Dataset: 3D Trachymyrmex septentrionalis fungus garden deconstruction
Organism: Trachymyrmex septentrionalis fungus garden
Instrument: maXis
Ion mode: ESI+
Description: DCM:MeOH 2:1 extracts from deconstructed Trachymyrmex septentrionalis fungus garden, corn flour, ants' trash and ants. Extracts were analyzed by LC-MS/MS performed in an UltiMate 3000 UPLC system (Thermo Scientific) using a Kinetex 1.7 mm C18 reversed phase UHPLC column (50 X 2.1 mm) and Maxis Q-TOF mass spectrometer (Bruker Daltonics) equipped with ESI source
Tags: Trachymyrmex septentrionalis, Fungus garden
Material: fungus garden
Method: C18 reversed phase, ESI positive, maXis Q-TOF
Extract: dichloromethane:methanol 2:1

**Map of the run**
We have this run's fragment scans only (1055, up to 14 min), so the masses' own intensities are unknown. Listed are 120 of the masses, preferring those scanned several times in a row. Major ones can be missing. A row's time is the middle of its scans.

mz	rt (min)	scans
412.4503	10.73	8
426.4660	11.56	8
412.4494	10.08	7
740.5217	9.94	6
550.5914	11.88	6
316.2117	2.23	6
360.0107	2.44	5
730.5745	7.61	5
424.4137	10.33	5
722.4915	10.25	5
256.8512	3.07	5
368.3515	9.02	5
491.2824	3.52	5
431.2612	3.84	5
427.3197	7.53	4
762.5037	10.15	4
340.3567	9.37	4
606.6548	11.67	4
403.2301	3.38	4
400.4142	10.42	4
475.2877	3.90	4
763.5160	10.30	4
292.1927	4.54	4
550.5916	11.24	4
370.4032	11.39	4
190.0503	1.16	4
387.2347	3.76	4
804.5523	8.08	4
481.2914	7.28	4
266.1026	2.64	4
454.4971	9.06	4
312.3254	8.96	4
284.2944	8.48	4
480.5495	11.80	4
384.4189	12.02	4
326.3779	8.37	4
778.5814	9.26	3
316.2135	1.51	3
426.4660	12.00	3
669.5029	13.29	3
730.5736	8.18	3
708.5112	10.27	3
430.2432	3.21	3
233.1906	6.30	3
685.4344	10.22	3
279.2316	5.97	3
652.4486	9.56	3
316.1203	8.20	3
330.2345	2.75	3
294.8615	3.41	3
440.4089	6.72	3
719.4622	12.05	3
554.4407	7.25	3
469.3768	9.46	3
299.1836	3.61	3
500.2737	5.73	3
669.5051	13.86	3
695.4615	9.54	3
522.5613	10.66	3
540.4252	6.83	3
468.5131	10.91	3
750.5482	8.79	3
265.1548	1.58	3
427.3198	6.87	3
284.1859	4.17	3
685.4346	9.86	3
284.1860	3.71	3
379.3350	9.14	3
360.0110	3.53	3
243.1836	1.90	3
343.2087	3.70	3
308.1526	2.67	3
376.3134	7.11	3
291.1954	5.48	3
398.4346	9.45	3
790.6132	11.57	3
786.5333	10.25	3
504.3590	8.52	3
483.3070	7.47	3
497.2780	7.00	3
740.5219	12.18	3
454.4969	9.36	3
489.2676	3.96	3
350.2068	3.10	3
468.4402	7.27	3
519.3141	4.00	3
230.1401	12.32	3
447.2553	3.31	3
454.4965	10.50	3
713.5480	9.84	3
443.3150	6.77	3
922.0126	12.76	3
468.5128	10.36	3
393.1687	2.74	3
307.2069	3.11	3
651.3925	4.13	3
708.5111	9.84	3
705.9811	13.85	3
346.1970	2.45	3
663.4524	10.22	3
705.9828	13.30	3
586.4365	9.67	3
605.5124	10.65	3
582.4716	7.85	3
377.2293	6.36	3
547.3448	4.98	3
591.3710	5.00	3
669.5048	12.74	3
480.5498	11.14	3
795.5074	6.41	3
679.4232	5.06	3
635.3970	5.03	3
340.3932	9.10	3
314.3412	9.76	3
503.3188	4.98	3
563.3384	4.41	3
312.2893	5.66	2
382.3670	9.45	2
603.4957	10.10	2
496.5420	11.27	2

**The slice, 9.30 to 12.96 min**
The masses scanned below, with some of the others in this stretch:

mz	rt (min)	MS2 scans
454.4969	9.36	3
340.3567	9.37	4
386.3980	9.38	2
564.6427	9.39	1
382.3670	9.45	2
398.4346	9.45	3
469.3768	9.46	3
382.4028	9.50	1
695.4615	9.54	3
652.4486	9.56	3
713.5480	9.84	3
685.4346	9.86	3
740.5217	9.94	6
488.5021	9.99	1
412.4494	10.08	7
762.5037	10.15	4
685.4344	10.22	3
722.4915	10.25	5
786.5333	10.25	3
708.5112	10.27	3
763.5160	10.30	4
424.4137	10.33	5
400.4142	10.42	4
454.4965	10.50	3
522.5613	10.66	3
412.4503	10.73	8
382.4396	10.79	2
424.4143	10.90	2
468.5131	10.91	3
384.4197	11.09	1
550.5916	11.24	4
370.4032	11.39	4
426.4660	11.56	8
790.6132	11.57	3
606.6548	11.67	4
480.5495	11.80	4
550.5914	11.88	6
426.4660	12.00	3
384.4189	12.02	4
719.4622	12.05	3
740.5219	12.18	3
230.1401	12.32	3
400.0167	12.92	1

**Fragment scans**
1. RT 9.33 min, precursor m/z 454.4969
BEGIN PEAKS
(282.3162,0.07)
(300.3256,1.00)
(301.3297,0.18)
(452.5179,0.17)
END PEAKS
Ion formula probably C30H64NO+. Confidence 0.81.
Annotated peaks: 300.3256 = C19H42NO+; 282.3162 = C19H40N+

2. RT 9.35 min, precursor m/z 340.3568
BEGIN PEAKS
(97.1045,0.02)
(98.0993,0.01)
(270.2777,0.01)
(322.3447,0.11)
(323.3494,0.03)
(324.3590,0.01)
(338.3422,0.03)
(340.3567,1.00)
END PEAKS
Composition C22H46NO+; not identified further. A better scan would help confirm this.

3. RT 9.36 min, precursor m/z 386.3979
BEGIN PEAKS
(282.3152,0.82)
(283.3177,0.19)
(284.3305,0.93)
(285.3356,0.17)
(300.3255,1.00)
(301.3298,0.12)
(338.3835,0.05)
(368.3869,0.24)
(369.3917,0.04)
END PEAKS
Ion C24H52NO2+, likely [M+H]+ of C24H51NO2; structure open. Confidence 0.72.
Annotated peaks: 300.3255 = C19H42NO+ (C5H10O lost); 284.3305 = C19H42N+; 282.3152 = C19H40N+

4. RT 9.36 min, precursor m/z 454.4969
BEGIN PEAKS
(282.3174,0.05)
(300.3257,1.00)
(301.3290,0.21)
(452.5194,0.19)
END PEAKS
Ion formula probably C30H64NO+. Confidence 0.81.
Annotated peaks: 300.3257 = C19H42NO+; 282.3174 = C19H40N+

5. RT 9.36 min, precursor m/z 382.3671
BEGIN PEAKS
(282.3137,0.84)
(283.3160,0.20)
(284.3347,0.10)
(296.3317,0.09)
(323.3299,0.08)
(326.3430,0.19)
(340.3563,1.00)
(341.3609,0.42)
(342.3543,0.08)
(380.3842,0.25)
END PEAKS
Composition C24H48NO2+; not identified further. A better scan would help confirm this.

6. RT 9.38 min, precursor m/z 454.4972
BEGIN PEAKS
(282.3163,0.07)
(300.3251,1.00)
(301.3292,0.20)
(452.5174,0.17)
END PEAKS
Ion formula probably C30H64NO+. Confidence 0.81.
Annotated peaks: 300.3251 = C19H42NO+; 282.3163 = C19H40N+

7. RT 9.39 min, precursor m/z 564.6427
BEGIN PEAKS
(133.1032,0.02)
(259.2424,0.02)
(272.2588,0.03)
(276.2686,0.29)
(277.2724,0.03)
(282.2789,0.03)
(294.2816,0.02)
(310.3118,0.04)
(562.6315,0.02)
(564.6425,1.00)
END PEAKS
Composition C39H82N+; not identified further.

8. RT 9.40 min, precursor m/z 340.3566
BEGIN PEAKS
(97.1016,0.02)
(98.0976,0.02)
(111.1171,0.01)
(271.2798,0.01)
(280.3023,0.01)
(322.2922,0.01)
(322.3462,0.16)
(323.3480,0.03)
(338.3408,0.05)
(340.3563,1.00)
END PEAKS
Ion C22H46NO+, likely [M+H]+ of C22H45NO; structure open. Confidence 0.84.
Annotated peaks: 340.3563 = precursor; 322.3462 = C22H44N+ (H2O lost); 280.3023 = C19H38N+ (C3H8O lost); 111.1171 = C8H15+; 98.0976 = C6H12N+; 97.1016 = C7H13+
Candidates for C22H45NO [M+H]+, with the chance of each: 0.27 2-[[(Z)-icos-11-enyl]amino]ethanol, CCCCCCCCC=CCCCCCCCCCCNCCO; 0.06 3-(nonadec-1-enylamino)propan-1-ol, CCCCCCCCCCCCCCCCCC=CNCCCO; 0.03 CCCCCCCCCCCCCCCCC1CCC(O)C(C)N1 (in silico); 0.64 not listed

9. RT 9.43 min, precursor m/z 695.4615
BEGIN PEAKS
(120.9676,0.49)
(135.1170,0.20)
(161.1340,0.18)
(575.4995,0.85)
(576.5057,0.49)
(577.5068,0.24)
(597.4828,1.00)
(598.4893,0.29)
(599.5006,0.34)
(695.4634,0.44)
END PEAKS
Ion formula probably C37H69NaO8P+.

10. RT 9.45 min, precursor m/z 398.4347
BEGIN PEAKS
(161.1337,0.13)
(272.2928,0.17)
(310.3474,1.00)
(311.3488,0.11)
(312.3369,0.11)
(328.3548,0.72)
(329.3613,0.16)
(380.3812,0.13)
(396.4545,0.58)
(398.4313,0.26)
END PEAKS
Ion formula probably C26H56NO+.

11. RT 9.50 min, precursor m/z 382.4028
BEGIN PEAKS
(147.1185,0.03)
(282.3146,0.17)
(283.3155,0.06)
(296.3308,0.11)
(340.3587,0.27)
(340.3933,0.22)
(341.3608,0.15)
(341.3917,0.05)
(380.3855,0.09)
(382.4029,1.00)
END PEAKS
Losses from the precursor: C2H2O to 340.3933, C3H6 to 340.3587. Ranked ion formulas (unconfirmed): C25H52NO+ 0.52. If right, neutral C25H51NO, [M+H]+. Assuming C25H52NO+: assigned ions: 340.3933 C23H50N+, 340.3587 C22H46NO+, 296.3308 C20H42N+, 282.3146 C19H40N+.

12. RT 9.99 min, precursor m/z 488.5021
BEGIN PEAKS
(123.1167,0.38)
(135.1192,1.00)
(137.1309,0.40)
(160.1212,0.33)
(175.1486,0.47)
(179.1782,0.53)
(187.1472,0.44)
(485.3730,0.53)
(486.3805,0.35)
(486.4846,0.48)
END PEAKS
By mass alone: 123.1167 C9H15+.

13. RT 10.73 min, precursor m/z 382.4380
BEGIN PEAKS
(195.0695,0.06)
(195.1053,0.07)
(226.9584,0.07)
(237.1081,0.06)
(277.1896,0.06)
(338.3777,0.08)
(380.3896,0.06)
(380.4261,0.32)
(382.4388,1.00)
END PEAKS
Ranked ion formulas (unconfirmed): C26H56N+ 0.36.

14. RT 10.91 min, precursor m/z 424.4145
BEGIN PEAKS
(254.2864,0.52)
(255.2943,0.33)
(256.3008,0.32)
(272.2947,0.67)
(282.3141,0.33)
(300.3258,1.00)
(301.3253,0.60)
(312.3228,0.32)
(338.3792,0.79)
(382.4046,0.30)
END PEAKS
Ion formula probably C27H54NO2+. Confidence 0.82.
Annotated peaks: 382.4046 = C25H52NO+ (C2H2O lost); 338.3792 = C23H48N+ (C4H6O2 lost); 300.3258 = C19H42NO+; 272.2947 = C17H38NO+; 256.3008 = C17H38N+; 254.2864 = C17H36N+

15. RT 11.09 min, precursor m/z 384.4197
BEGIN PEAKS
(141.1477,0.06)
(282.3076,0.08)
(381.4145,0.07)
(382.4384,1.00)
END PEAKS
Ion formula probably C25H54NO+. Some main peaks are unassigned, so the spectrum may be mixed.

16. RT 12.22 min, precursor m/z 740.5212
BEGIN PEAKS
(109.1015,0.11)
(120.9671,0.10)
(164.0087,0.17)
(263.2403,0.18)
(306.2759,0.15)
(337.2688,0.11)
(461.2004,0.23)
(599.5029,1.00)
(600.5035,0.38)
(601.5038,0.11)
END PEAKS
Composition C41H75NO8P+; not identified further. Confidence 1.00. Likely class: Glycerophospholipids.
Annotated peaks: 599.5029 = C39H67O4+; 109.1015 = C8H13+

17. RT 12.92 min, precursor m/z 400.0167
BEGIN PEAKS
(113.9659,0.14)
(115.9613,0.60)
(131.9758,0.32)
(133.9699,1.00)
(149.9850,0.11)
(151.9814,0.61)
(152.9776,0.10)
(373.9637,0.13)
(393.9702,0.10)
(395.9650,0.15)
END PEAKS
Likely inorganic or metal-containing ion. Confidence 0.80.

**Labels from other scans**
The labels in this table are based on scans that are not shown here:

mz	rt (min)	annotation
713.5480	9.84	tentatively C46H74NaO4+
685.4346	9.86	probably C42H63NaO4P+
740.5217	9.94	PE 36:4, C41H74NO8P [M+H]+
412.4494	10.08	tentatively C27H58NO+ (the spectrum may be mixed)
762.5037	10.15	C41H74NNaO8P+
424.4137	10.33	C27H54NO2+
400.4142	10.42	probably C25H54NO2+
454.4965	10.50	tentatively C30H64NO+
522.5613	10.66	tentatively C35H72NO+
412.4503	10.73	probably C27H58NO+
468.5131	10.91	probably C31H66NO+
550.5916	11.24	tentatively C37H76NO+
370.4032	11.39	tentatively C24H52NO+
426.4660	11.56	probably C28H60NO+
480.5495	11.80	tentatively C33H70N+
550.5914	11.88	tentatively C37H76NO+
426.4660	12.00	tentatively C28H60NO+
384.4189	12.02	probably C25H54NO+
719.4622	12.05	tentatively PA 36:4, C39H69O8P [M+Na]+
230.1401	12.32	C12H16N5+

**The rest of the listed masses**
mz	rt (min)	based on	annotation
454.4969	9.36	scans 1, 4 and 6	tentatively C30H64NO+
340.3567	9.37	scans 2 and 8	probably C22H45NO [M+H]+
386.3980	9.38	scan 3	probably C24H51NO2 [M+H]+
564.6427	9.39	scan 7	probably C39H82N+
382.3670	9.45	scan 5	probably C24H48NO2+
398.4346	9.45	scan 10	tentatively C26H56NO+
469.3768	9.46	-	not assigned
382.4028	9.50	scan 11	not assigned
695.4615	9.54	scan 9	tentatively C37H69NaO8P+
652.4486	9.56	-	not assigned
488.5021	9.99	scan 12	not assigned
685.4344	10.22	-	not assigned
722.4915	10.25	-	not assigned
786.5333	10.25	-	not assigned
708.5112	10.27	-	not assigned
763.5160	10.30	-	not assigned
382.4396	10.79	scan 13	not assigned
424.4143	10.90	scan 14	tentatively C27H54NO2+
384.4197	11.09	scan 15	tentatively C25H54NO+ (the spectrum may be mixed)
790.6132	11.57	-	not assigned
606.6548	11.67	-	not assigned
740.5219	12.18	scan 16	C41H75NO8P+
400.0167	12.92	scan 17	probably an inorganic or metal-containing ion